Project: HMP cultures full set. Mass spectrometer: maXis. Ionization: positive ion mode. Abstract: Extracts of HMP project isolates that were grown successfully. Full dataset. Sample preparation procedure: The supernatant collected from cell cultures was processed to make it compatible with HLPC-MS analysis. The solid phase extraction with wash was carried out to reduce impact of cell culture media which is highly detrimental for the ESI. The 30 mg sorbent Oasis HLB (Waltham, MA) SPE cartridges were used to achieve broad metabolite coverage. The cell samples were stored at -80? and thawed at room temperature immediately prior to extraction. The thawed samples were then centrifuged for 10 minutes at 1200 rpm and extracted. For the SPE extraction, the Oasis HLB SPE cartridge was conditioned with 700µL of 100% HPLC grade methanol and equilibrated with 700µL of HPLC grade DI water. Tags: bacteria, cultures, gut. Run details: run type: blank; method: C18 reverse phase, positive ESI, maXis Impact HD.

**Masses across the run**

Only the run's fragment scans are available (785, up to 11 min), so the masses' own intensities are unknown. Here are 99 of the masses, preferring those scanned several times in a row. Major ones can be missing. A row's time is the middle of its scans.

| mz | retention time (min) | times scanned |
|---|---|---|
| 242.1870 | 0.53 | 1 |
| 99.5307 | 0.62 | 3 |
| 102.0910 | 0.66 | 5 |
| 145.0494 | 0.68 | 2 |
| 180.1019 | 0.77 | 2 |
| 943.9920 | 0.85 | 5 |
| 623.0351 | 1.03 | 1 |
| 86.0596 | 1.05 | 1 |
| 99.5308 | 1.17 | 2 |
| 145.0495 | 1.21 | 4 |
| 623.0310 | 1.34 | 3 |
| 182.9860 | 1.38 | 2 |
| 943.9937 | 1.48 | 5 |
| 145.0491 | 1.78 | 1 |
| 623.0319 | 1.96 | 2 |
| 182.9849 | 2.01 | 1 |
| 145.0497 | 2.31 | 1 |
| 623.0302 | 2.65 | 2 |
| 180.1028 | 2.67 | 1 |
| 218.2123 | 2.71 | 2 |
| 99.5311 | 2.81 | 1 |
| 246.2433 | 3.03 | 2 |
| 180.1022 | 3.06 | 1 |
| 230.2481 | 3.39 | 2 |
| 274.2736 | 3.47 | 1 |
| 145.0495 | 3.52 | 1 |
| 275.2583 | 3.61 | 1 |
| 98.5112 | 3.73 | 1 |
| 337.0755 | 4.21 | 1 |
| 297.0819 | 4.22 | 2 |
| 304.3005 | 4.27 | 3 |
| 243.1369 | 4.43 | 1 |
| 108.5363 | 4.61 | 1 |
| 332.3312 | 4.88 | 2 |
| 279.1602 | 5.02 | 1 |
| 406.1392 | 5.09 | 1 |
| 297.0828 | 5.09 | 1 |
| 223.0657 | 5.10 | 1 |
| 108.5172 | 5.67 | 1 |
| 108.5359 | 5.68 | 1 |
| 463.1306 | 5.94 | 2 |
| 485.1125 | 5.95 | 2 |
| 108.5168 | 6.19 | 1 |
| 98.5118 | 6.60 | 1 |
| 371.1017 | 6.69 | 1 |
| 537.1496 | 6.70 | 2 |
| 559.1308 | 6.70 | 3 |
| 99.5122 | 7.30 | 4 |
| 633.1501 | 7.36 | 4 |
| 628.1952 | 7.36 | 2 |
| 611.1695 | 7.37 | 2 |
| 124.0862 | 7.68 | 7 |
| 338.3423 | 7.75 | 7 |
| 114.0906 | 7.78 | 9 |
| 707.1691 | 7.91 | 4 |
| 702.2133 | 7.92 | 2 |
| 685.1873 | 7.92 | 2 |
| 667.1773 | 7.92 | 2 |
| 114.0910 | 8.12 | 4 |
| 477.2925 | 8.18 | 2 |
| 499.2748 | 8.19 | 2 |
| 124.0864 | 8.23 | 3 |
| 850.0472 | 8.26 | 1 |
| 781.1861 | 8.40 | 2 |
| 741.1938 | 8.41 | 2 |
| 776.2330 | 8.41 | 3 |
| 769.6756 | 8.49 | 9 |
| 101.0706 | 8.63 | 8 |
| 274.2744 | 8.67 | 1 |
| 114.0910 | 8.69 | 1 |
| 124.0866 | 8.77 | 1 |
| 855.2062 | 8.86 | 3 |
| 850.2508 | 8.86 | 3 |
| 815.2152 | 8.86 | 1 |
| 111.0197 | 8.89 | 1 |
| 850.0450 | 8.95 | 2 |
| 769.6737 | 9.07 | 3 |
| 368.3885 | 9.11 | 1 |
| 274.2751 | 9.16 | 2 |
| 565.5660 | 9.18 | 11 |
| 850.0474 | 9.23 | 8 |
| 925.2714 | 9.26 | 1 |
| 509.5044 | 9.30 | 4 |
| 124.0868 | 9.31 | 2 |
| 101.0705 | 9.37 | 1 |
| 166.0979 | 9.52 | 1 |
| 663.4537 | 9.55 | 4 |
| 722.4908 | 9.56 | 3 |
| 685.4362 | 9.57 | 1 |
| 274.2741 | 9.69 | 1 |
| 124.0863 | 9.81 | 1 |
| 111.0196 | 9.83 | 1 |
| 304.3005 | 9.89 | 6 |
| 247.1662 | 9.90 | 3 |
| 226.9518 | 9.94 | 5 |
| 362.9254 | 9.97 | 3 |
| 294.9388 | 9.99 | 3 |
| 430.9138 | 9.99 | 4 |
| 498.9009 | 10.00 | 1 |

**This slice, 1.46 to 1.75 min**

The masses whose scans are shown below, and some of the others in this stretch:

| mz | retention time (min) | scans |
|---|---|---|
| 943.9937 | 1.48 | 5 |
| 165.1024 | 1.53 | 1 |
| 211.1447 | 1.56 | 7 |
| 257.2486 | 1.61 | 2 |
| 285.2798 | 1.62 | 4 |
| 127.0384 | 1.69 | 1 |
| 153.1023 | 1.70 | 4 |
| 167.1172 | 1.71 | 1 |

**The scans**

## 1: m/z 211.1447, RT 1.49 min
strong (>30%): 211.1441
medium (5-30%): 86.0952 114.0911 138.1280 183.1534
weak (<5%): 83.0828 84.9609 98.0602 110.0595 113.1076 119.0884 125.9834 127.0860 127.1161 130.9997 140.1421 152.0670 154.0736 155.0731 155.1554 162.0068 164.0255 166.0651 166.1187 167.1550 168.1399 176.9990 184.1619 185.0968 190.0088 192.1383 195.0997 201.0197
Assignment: Tentatively Cyclo(proline-leucine), CC(C)CC1NC(=O)C2CCCN2C1=O or a related isomer (C11H18N2O2, [M+H]+). Confidence 0.56. Class: Carboxylic acids and derivatives.
Peaks:
m/z 211.1441 C11H19N2O2+ (precursor)
m/z 167.1550 C10H19N2+ loss of CO2
m/z 154.0736 C7H10N2O2+•
m/z 140.1421 C9H18N+ loss of C2HNO2
m/z 138.1280 C9H16N+ loss of C2H3NO2
m/z 127.0860 C6H11N2O+ loss of C5H8O
m/z 114.0911 C6H12NO+ loss of C5H7NO
m/z 113.1076 C6H13N2+ loss of C5H6O2
m/z 110.0595 C6H8NO+
m/z 98.0602 C5H8NO+
m/z 86.0952 C5H12N+

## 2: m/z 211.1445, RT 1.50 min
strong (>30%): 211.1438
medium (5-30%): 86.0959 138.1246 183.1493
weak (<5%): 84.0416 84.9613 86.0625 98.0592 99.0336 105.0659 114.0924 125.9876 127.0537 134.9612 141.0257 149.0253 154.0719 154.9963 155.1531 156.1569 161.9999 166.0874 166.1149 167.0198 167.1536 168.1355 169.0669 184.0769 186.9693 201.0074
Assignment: Tentatively Cyclo(proline-leucine), CC(C)CC1NC(=O)C2CCCN2C1=O or a related isomer (C11H18N2O2, [M+H]+).

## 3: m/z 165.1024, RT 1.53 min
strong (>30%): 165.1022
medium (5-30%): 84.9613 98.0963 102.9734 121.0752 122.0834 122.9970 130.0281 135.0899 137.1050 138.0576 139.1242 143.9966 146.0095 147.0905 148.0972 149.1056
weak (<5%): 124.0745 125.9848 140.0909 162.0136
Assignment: C9H13N2O+; most likely C9H12N2O as [M+H]+. No structure assigned.

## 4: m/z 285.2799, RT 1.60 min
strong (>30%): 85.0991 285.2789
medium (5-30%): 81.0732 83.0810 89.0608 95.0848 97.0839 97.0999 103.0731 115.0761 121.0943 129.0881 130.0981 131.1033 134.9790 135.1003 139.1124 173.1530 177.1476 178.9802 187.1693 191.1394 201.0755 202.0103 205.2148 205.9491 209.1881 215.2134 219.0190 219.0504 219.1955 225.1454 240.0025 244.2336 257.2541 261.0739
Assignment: Best ion formula, uncertain: C18H37O2+.

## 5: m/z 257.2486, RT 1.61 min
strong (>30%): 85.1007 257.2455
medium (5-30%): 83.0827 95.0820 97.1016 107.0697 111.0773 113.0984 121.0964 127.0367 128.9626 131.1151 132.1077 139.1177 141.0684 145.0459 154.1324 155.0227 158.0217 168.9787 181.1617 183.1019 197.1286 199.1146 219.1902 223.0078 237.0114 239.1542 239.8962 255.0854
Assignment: Fragments with one fitting formula: 97.1016 C7H13+, 85.1007 C6H13+. No confident formula. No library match.

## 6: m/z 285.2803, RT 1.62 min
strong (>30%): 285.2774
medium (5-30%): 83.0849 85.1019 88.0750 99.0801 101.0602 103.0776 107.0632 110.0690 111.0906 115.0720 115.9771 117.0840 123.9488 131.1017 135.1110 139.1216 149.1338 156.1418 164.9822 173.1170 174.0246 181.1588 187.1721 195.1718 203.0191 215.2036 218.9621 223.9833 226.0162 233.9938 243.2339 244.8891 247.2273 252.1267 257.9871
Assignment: Best ion formula, uncertain: C18H37O2+. A better scan would help confirm this.

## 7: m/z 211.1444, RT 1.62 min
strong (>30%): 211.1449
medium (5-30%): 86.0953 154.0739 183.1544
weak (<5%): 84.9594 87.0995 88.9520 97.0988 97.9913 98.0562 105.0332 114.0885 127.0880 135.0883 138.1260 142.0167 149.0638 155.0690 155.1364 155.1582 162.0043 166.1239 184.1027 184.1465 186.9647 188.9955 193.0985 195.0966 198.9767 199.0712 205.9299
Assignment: Tentatively Cyclo(proline-leucine), CC(C)CC1NC(=O)C2CCCN2C1=O or a related isomer (C11H18N2O2, [M+H]+).

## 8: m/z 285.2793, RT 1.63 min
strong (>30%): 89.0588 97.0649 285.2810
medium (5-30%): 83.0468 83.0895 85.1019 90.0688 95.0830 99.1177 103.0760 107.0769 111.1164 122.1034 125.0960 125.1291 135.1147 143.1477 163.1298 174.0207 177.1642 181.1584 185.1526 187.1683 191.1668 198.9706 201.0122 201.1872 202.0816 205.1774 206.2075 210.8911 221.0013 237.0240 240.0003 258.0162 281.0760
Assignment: Fragments with one fitting formula: 111.1164 C8H15+, 103.0760 C5H11O2+, 99.1177 C7H15+, 89.0588 C4H9O2+, 85.1019 C6H13+. No confident formula. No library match.

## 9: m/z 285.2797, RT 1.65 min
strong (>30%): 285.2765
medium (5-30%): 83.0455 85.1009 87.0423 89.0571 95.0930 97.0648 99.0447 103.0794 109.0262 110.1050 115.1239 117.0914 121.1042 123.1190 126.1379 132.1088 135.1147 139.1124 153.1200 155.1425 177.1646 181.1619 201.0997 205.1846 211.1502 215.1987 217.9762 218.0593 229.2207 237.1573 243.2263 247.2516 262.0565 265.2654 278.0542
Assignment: Best ion formula, uncertain: C18H37O2+. Much of the strong signal is not assigned to this ion.

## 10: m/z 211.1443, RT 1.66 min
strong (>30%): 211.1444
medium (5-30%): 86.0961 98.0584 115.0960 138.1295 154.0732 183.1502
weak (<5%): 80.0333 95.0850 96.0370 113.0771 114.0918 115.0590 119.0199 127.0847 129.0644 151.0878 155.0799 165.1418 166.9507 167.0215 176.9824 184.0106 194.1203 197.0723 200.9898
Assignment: Tentatively Cyclo(proline-leucine), CC(C)CC1NC(=O)C2CCCN2C1=O or a related isomer (C11H18N2O2, [M+H]+).

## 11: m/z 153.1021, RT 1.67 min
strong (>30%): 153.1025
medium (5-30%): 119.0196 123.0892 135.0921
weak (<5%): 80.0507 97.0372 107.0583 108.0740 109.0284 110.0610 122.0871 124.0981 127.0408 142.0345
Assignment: Composition C8H13N2O+; not identified further. A better scan would help confirm this.

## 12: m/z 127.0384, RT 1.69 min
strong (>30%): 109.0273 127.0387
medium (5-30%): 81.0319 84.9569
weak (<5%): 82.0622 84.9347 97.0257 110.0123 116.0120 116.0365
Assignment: Composition C6H7O3+; not identified further. A better scan would help confirm this. Confidence 0.96.
Peaks:
m/z 127.0387 C6H7O3+ (precursor)
m/z 109.0273 C6H5O2+ loss of H2O

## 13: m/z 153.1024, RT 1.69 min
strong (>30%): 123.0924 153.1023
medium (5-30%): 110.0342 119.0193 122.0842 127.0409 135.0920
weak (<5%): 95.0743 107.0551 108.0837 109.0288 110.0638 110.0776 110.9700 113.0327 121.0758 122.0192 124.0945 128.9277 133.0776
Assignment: Best ion formula, uncertain: C8H13N2O+. A better scan would help confirm this. Confidence 0.89.
Ranked candidates for C8H12N2O [M+H]+:
CCc1cncc(CCO)n1 (in silico): 4%
Cc1cnc(CCO)c(C)n1 (in silico): 3%
CCc1cnc(CCO)cn1 (in silico): 3%
something else: 90%
Peaks:
m/z 153.1023 C8H13N2O+ (precursor)
m/z 135.0920 C8H11N2+ loss of H2O
m/z 123.0924 C7H11N2+ loss of CH2O
m/z 122.0842 C7H10N2+•
m/z 121.0758 C7H9N2+ loss of CH4O

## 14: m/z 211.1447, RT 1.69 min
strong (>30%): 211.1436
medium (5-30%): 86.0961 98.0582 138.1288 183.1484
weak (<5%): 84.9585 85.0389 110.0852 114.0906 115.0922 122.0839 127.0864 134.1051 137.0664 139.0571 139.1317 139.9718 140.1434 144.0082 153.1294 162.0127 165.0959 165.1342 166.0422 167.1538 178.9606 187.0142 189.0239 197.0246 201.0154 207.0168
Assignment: C11H19N2O2+; most likely C11H18N2O2 as [M+H]+. No structure assigned.

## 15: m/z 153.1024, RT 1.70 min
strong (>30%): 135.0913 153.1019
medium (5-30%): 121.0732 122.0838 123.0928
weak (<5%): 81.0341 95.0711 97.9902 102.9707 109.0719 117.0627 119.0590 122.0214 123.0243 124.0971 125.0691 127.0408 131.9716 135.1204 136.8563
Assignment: C8H13N2O+; most likely C8H12N2O as [M+H]+. No structure assigned. A better scan would help confirm this. Confidence 0.77.
Peaks:
m/z 153.1019 C8H13N2O+ (precursor)
m/z 135.0913 C8H11N2+ loss of H2O
m/z 122.0838 C7H10N2+•
m/z 119.0590 C7H7N2+
m/z 81.0341 C5H5O+ loss of C3H8N2

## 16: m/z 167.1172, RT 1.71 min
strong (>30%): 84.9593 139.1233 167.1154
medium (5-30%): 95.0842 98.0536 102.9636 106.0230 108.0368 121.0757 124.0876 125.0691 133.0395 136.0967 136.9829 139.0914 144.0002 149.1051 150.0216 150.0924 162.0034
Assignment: Losses from the precursor: C3H6 to 125.0691, C2H6O to 121.0757. Fragments with one fitting formula: 139.1233 C8H15N2+. No confident formula. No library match.

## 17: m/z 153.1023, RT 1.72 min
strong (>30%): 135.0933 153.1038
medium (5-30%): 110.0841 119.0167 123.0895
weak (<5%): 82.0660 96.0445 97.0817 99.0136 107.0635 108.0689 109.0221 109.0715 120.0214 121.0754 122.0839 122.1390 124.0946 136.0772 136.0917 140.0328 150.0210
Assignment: Losses from the precursor: CH4O to 121.0754. Fragments with one fitting formula: 121.0754 C7H9N2+, 82.0660 C5H8N+. No confident formula. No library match.

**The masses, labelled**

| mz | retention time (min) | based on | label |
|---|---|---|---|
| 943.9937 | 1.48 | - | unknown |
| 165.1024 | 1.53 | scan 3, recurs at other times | probably C9H12N2O [M+H]+ (perhaps background, or a peak's tail) |
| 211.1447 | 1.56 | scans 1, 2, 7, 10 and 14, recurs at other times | tentatively Cyclo(proline-leucine) or an isomer, C11H18N2O2 [M+H]+ (perhaps background, or a peak's tail) |
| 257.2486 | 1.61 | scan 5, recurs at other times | unknown (perhaps background, or a peak's tail) |
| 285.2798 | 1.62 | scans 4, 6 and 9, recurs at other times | tentatively C18H37O2+ (perhaps background, or a peak's tail) |
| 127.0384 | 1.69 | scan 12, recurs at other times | probably C6H7O3+ (perhaps background, or a peak's tail) |
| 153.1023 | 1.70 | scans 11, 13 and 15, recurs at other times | probably C8H12N2O [M+H]+ (perhaps background, or a peak's tail) |
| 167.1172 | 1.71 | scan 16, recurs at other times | unknown (perhaps background, or a peak's tail) |